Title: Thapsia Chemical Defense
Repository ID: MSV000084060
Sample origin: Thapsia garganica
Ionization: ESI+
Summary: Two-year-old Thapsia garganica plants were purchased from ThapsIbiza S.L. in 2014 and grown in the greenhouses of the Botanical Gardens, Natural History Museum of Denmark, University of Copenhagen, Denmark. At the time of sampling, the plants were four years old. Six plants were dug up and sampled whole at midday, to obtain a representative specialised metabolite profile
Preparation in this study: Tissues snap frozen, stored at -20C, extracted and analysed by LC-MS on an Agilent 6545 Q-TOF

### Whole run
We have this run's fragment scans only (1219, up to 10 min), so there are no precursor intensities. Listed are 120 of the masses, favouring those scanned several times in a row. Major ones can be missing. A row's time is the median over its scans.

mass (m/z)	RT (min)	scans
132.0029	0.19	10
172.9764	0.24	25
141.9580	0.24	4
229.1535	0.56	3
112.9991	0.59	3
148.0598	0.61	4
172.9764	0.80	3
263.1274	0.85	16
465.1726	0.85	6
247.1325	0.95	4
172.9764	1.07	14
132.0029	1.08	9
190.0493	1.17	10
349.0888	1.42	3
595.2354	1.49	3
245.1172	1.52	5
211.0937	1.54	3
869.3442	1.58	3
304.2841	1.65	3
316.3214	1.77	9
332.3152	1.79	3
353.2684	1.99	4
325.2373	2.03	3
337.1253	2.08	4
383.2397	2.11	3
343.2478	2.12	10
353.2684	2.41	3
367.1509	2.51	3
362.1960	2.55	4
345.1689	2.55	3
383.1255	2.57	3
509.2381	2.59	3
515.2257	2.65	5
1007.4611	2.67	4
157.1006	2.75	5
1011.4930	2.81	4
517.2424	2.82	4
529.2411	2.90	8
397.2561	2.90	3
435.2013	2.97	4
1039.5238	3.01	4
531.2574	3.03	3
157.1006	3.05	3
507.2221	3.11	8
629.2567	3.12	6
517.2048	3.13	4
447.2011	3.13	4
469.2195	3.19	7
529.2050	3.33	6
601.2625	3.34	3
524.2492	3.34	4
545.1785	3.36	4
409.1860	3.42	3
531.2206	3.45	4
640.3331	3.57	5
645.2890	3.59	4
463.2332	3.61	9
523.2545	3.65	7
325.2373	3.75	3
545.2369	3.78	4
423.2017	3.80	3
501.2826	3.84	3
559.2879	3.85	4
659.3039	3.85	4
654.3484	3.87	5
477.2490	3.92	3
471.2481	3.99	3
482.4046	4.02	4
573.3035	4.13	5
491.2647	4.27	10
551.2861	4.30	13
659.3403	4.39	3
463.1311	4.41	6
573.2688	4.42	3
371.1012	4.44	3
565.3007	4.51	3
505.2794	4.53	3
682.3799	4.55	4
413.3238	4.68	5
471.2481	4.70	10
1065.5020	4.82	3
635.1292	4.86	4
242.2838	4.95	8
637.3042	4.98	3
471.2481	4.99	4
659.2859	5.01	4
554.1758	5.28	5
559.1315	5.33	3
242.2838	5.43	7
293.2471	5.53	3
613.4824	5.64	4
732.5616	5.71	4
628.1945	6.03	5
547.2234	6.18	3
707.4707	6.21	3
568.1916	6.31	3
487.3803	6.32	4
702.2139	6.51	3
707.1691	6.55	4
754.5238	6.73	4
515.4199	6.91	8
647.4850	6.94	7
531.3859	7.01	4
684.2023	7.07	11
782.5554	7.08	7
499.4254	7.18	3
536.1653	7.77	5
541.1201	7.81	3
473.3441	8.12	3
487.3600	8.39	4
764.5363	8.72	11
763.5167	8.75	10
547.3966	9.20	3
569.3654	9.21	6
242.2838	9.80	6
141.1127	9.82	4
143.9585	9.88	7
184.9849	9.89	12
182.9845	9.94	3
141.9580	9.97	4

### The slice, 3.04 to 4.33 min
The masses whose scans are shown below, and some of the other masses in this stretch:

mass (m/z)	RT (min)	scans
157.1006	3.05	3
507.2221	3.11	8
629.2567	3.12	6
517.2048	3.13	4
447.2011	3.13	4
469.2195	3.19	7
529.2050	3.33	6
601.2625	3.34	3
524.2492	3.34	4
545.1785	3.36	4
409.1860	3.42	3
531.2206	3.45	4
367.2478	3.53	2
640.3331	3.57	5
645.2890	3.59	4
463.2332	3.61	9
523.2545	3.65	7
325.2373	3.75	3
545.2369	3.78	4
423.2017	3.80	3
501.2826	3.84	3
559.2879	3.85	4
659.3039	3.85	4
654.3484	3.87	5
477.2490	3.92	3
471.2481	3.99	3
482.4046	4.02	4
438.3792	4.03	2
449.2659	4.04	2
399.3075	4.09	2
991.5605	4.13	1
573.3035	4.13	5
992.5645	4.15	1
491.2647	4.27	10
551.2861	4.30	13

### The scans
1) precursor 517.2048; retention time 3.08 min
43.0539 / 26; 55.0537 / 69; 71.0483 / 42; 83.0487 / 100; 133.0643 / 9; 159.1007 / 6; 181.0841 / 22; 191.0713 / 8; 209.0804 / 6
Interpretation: Tentatively CC=C(C)C(=O)OC(c1cc(OC)c2c(c1)OCO2)C(C)OC(=O)C(C)(O)C(C)OC(=O)CCC (C25H34O10, [M+Na]+). Estimated probability 0.57.
Peak assignments: 209.0804 C11H13O4+; 159.1007 C8H15O3+; 133.0643 C9H9O+; 83.0487 C5H7O+; 71.0483 C4H7O+; 55.0537 C4H7+; 43.0539 C3H7+
Possible structures for C25H34O10 [M+Na]+ (probability): CC=C(C)C(=O)OC(c1cc(OC)c2c(c1)OCO2)C(C)OC(=O)C(C)(O)C(C)OC(=O)CCC, p=57%; not listed, p=43%

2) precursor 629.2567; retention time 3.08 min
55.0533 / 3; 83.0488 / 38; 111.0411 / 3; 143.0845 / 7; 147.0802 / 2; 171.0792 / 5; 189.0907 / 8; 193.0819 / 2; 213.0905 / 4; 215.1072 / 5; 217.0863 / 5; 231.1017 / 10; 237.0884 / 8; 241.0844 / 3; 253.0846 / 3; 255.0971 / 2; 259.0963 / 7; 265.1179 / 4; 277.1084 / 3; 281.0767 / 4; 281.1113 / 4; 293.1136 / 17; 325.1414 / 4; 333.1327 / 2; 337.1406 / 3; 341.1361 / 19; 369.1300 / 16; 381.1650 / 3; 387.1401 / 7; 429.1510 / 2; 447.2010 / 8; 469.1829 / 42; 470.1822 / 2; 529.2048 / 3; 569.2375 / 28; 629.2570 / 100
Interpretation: Tentative composition C31H42NaO12+. Estimated probability 0.56.
Peak assignments: 629.2570 C31H42NaO12+ (precursor); 447.2010 C24H31O8+; 381.1650 C21H26NaO5+; 333.1327 C18H21O6+; 293.1136 C17H18NaO3+; 281.0767 C15H14NaO4+; 265.1179 C16H18NaO2+; 259.0963 C15H15O4+; 255.0971 C14H16NaO3+; 253.0846 C16H13O3+; 231.1017 C14H15O3+; 217.0863 C13H13O3+; 215.1072 C14H15O2+; 213.0905 C14H13O2+; 193.0819 C9H14NaO3+; 189.0907 C12H13O2+; 171.0792 C12H11O+; 147.0802 C10H11O+; 143.0845 C11H11+; 111.0411 C4H8NaO2+; 83.0488 C5H7O+; 55.0533 C4H7+

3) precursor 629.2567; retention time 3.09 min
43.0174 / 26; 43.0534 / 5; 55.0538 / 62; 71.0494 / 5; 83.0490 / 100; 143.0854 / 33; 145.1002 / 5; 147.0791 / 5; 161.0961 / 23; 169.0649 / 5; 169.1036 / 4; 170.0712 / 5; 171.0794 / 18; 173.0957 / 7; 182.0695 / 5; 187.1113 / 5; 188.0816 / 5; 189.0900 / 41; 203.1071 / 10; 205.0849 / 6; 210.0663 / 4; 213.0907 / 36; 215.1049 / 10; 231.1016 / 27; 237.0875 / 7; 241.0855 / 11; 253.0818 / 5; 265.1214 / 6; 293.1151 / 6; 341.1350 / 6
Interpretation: Tentative composition C31H42NaO12+. A better scan would help confirm this. Estimated probability 0.79.
Peak assignments: 265.1214 C18H17O2+; 253.0818 C14H14NaO3+; 241.0855 C15H13O3+; 237.0875 C14H14NaO2+; 231.1016 C14H15O3+; 213.0907 C14H13O2+; 205.0849 C12H13O3+; 203.1071 C13H15O2+; 189.0900 C12H13O2+; 187.1113 C13H15O+; 173.0957 C12H13O+; 171.0794 C12H11O+; 169.0649 C12H9O+; 161.0961 C11H13O+; 147.0791 C10H11O+; 145.1002 C11H13+; 143.0854 C11H11+; 83.0490 C5H7O+; 71.0494 C4H7O+; 55.0538 C4H7+; 43.0534 C3H7+; 43.0174 C2H3O+

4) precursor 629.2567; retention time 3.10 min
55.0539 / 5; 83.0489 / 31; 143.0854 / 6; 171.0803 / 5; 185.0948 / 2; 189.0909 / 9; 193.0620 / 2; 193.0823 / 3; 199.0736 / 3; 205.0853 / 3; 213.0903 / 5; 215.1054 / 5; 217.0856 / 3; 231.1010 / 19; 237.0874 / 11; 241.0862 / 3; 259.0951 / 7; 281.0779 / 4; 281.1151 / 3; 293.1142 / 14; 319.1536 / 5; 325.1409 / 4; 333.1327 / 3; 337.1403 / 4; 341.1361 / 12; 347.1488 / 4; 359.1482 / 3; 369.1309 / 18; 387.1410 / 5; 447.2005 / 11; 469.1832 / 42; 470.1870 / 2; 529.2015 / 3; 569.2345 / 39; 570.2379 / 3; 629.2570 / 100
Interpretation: Tentative composition C31H42NaO12+. Estimated probability 0.56.
Peak assignments: 629.2570 C31H42NaO12+ (precursor); 569.2345 C29H38NaO10+; 359.1482 C20H23O6+; 347.1488 C19H23O6+; 333.1327 C18H21O6+; 319.1536 C18H23O5+; 241.0862 C15H13O3+; 237.0874 C14H14NaO2+; 231.1010 C14H15O3+; 217.0856 C13H13O3+; 215.1054 C14H15O2+; 213.0903 C14H13O2+; 205.0853 C12H13O3+; 193.0823 C9H14NaO3+; 193.0620 C12H10NaO+; 189.0909 C12H13O2+; 185.0948 C13H13O+; 171.0803 C12H11O+; 143.0854 C11H11+; 83.0489 C5H7O+; 55.0539 C4H7+

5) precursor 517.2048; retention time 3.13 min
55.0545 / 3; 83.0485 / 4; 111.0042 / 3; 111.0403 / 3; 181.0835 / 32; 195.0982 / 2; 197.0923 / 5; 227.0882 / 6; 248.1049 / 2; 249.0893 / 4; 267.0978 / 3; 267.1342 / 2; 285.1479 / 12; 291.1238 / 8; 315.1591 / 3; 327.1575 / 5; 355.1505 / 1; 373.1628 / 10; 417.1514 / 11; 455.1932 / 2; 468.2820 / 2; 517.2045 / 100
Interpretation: Tentatively CC=C(C)C(=O)OC(c1cc(OC)c2c(c1)OCO2)C(C)OC(=O)C(C)(O)C(C)OC(=O)CCC (C25H34O10, [M+Na]+). A better scan would help confirm this. Estimated probability 0.52.
Peak assignments: 517.2045 C25H34NaO10+ (precursor); 355.1505 C19H24NaO5+; 315.1591 C19H23O4+; 291.1238 C16H19O5+; 285.1479 C18H21O3+; 267.1342 C16H20NaO2+; 267.0978 C15H16NaO3+; 227.0882 C9H16NaO5+; 197.0923 C12H14NaO+; 195.0982 C9H16NaO3+; 181.0835 C8H14NaO3+; 111.0403 C4H8NaO2+; 111.0042 C3H4NaO3+; 83.0485 C5H7O+; 55.0545 C4H7+
Possible structures for C25H34O10 [M+Na]+ (probability): CC=C(C)C(=O)OC(c1cc(OC)c2c(c1)OCO2)C(C)OC(=O)C(C)(O)C(C)OC(=O)CCC, p=52%; not listed, p=48%

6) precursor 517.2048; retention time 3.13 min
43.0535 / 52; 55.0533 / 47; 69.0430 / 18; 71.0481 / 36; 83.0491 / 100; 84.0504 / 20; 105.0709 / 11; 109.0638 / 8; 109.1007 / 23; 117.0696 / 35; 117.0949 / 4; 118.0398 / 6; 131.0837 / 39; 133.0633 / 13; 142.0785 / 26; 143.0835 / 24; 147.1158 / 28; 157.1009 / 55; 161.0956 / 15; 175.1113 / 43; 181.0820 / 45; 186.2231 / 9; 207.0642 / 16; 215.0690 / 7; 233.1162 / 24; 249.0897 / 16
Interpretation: Tentatively CC=C(C)C(=O)OC(c1cc(OC)c2c(c1)OCO2)C(C)OC(=O)C(C)(O)C(C)OC(=O)CCC (C25H34O10, [M+Na]+). A better scan would help confirm this. Estimated probability 0.52.
Peak assignments: 249.0897 C17H13O2+; 233.1162 C14H17O3+; 215.0690 C13H11O3+; 207.0642 C11H11O4+; 181.0820 C8H14NaO3+; 175.1113 C12H15O+; 161.0956 C11H13O+; 157.1009 C12H13+; 147.1158 C11H15+; 133.0633 C9H9O+; 117.0696 C9H9+; 109.1007 C8H13+; 109.0638 C7H9O+; 83.0491 C5H7O+; 71.0481 C4H7O+; 55.0533 C4H7+; 43.0535 C3H7+
Possible structures for C25H34O10 [M+Na]+ (probability): CC=C(C)C(=O)OC(c1cc(OC)c2c(c1)OCO2)C(C)OC(=O)C(C)(O)C(C)OC(=O)CCC, p=52%; not listed, p=48%

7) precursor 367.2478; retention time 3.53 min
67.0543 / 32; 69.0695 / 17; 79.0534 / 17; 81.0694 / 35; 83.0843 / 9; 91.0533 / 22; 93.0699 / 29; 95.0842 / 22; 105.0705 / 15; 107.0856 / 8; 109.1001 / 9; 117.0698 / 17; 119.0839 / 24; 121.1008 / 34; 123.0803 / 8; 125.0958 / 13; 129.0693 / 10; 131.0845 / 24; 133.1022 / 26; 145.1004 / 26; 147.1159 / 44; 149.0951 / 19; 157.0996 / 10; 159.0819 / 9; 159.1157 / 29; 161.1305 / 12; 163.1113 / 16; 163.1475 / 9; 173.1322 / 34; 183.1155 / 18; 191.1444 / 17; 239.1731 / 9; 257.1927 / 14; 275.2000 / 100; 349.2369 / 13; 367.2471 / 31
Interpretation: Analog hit: FA 18:2;O3 | [M+H-H2O]+ | delta +56.0262 | +C3H4O. (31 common, 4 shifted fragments) Ion formula C21H35O5+. The formula is firmer than the structure.
Peak assignments: 367.2471 C21H35O5+ (precursor); 349.2369 C21H33O4+; 275.2000 C18H27O2+; 173.1322 C13H17+; 163.1113 C11H15O+; 159.1157 C12H15+; 149.0951 C10H13O+; 147.1159 C11H15+; 145.1004 C11H13+; 131.0845 C10H11+; 125.0958 C8H13O+; 123.0803 C8H11O+; 121.1008 C9H13+; 117.0698 C9H9+; 109.1001 C8H13+; 107.0856 C8H11+; 105.0705 C8H9+; 95.0842 C7H11+; 93.0699 C7H9+; 91.0533 C7H7+; 83.0843 C6H11+; 81.0694 C6H9+; 79.0534 C6H7+; 69.0695 C5H9+; 67.0543 C5H7+

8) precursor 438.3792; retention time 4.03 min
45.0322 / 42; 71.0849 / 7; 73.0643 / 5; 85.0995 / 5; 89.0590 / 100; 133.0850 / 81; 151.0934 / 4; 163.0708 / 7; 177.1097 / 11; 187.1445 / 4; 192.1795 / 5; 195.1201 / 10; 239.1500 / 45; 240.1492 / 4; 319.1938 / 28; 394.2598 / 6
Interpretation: Ion C23H52NO6+, likely [M+NH4]+ of C23H48O6; structure open. Estimated probability 0.86. Class: Organooxygen compounds.
Peak assignments: 73.0643 C4H9O+; 71.0849 C5H11+; 45.0322 C2H5O+
Possible structures for C23H48O6 [M+NH4]+ (probability): 2-[2-[2-[2-(2-tridecoxyethoxy)ethoxy]ethoxy]ethoxy]ethanol, CCCCCCCCCCCCCOCCOCCOCCOCCOCCO, p=13%; CCCCCCCCCCCC(C)OCCOCCOCCOCCOCCO (in silico), p=8%; CCCCCCCC(CCCCC)OCCOCCOCCOCCOCCO, p=3%; not listed, p=76%

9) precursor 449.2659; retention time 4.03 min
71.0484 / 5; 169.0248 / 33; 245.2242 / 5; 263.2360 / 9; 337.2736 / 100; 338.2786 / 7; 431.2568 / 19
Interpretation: Tentatively CCCCCC=CCC=CCCCCCCCC(=O)OCC(O)COP(=O)(O)OC or a related isomer (C22H41O7P, [M+H]+). Estimated probability 0.52.
Peak assignments: 431.2568 C22H40O6P+; 337.2736 C21H37O3+; 263.2360 C18H31O+; 245.2242 C18H29+; 169.0248 C4H10O5P+; 71.0484 C4H7O+
Possible structures for C22H41O7P [M+H]+ (probability): CCCCCC=CCC=CCCCCCCCC(=O)OCC(O)COP(=O)(O)OC, p=43%; CCCCCC=CCC=CCCCCCCCC(=O)OC(CO)COP(=O)(O)OC (in silico), p=5%; not listed, p=52%

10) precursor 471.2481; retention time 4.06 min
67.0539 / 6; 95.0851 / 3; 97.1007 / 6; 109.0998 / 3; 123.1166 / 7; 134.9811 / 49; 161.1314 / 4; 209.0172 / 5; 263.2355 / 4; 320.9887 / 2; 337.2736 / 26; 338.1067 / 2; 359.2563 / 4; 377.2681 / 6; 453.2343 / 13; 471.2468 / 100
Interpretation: Comes out with scan 9, and the two masses fit one molecule, C22H41O7P, as [M+H]+ there and [M+Na]+ here. The ion is then C22H41NaO7P+.
Peak assignments: 471.2468 C22H41NaO7P+ (precursor); 453.2343 C22H39NaO6P+; 359.2563 C21H36NaO3+; 337.2736 C21H37O3+; 209.0172 C4H11NaO6P+; 161.1314 C12H17+; 134.9811 CH5NaO4P+; 123.1166 C9H15+; 109.0998 C8H13+; 97.1007 C7H13+; 95.0851 C7H11+; 67.0539 C5H7+
Possible structures for C22H41O7P [M+Na]+ (probability): CCCCCC=CCC=CCCCCCCCC(=O)OCC(O)COP(=O)(O)OC, p=39%; CCCCCC=CCC=CCCCCCCCC(=O)OC(CO)COP(=O)(O)OC (in silico), p=5%; not listed, p=56%

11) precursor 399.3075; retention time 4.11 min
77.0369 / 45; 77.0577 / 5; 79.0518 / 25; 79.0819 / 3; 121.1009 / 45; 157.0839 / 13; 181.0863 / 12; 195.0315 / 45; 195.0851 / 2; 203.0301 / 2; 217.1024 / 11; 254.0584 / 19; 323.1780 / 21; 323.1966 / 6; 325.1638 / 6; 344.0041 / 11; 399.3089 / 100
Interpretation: Ion C21H44NaO5+, likely [M+Na]+ of C21H44O5; structure open. This ion alone may not settle the call. Estimated probability 0.74.
Peak assignments: 399.3089 C21H44NaO5+ (precursor); 217.1024 C8H18NaO5+; 157.0839 C6H14NaO3+; 121.1009 C9H13+

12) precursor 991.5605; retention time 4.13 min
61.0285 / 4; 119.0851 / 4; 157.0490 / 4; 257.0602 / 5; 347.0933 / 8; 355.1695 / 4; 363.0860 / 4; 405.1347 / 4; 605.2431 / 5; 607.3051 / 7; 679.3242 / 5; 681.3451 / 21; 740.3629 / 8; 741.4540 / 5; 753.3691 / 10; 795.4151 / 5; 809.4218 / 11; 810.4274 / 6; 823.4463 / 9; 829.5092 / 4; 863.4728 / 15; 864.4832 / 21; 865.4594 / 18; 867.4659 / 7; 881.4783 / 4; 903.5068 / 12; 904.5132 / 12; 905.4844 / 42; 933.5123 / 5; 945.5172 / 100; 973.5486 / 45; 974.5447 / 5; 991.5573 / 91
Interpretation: Losses from the precursor: H2O to 973.5486, C2H6O to 945.5172.

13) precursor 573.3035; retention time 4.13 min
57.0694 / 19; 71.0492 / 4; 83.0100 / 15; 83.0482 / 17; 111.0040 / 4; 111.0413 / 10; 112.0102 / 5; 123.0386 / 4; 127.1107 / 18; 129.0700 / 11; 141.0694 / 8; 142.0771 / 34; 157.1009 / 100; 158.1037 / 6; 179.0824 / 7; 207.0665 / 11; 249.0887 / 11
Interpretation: Fragments with one fitting formula: 157.1009 C12H13+, 141.0694 C11H9+, 129.0700 C10H9+, 57.0694 C4H9+.

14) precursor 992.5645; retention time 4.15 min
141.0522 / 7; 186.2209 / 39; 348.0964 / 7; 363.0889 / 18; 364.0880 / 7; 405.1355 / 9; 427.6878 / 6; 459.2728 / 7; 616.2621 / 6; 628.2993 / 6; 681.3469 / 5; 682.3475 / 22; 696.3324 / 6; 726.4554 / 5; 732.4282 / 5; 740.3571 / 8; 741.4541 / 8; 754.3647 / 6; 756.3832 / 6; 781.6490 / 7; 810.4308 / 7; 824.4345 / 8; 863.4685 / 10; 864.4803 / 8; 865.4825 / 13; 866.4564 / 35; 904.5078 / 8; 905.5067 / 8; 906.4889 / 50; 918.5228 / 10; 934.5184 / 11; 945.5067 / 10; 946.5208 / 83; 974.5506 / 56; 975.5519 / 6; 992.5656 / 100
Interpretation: Losses from the precursor: H2O to 974.5506, C2H6O to 946.5208.

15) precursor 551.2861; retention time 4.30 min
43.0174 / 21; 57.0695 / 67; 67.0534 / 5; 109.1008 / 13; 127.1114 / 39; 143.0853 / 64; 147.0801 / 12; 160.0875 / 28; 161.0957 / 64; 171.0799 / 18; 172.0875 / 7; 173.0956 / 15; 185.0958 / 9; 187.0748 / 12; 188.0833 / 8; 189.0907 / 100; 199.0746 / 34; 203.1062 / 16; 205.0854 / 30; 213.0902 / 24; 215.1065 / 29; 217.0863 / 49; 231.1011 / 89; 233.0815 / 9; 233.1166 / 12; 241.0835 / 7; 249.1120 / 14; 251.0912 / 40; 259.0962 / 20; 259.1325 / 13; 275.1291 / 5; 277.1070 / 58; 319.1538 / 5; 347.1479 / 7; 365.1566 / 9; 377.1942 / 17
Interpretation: Ion C29H43O10+, likely [M+H]+ of C29H42O10; structure open. Estimated probability 0.81.
Peak assignments: 377.1942 C21H29O6+; 365.1566 C19H25O7+; 347.1479 C19H23O6+; 319.1538 C18H23O5+; 277.1070 C15H17O5+; 259.1325 C16H19O3+; 259.0962 C15H15O4+; 251.0912 C13H15O5+; 249.1120 C14H17O4+; 241.0835 C15H13O3+; 233.1166 C14H17O3+; 233.0815 C13H13O4+; 231.1011 C14H15O3+; 217.0863 C13H13O3+; 215.1065 C14H15O2+; 213.0902 C14H13O2+; 205.0854 C12H13O3+; 203.1062 C13H15O2+; 199.0746 C13H11O2+; 189.0907 C12H13O2+; 187.0748 C12H11O2+; 185.0958 C13H13O+; 173.0956 C12H13O+; 171.0799 C12H11O+; 161.0957 C11H13O+; 160.0875 C11H12O+•; 147.0801 C10H11O+; 143.0853 C11H11+; 127.1114 C8H15O+; 109.1008 C8H13+; 67.0534 C5H7+; 57.0695 C4H9+; 43.0174 C2H3O+
Possible structures for C29H44O11 [M+H-H2O]+ (probability): CCCCCCCC(=O)OC1C(O)C(C)=C2C1C(C)(OC(C)=O)CC(OC(=O)CCC)C1(O)C2OC(=O)C1(C)O, p=11%; not listed, p=89%

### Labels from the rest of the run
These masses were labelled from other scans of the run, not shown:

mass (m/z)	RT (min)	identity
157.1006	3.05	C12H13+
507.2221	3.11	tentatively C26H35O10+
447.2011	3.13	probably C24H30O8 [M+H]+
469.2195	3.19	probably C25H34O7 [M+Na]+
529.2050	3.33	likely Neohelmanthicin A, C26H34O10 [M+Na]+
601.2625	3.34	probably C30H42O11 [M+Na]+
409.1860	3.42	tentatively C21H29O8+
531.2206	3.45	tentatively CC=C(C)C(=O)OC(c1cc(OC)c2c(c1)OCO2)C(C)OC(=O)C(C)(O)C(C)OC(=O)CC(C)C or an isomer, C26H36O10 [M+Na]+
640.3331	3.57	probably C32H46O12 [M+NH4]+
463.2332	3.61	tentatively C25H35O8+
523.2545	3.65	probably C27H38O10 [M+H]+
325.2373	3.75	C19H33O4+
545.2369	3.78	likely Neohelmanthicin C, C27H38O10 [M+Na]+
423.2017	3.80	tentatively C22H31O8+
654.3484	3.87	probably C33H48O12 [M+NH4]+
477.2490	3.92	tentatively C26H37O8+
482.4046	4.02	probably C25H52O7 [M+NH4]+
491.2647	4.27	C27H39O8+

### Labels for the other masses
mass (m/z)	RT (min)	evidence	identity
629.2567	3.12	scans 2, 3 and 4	tentatively C31H42NaO12+
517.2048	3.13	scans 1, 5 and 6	tentatively CC=C(C)C(=O)OC(c1cc(OC)c2c(c1)OCO2)C(C)OC(=O)C(C)(O)C(C)OC(=O)CCC, C25H34O10 [M+Na]+
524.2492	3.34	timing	probably [M+NH4]+ of the molecule that gives 529.2050 (likely Neohelmanthicin A)
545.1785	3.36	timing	probably [M+K]+ of the molecule that gives 529.2050 (likely Neohelmanthicin A)
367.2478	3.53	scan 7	C21H35O5+
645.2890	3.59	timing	probably [M+Na]+ of the molecule that gives 640.3331 (C32H46O12)
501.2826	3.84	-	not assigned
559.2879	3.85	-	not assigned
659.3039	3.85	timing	probably [M+Na]+ of the molecule that gives 654.3484 (C33H48O12)
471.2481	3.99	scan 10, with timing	probably [M+Na]+ of the molecule that gives 449.2659 (tentatively CCCCCC=CCC=CCCCCCCCC(=O)OCC(O)COP(=O)(O)OC or an isomer)
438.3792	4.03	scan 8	probably C23H48O6 [M+NH4]+
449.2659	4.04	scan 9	tentatively CCCCCC=CCC=CCCCCCCCC(=O)OCC(O)COP(=O)(O)OC or an isomer, C22H41O7P [M+H]+
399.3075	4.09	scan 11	probably C21H44O5 [M+Na]+
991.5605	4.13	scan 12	not assigned
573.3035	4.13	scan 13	not assigned
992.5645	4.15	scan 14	not assigned
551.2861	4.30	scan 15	probably C29H42O10 [M+H]+

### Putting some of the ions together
- At 3.33 min, 3 masses probably come from one molecule, likely Neohelmanthicin A (C26H34O10): 529.2050 [M+Na]+, 524.2492 [M+NH4]+ and 545.1785 [M+K]+.
- At 3.57 min, 2 masses probably come from one molecule, C32H46O12: 640.3331 [M+NH4]+ and 645.2890 [M+Na]+.
- At 3.87 min, 2 masses probably come from one molecule, C33H48O12: 654.3484 [M+NH4]+ and 659.3039 [M+Na]+.
- At 4.04 min, 2 masses probably come from one molecule, tentatively CCCCCC=CCC=CCCCCCCCC(=O)OCC(O)COP(=O)(O)OC or an isomer (C22H41O7P): 449.2659 [M+H]+ and 471.2481 [M+Na]+.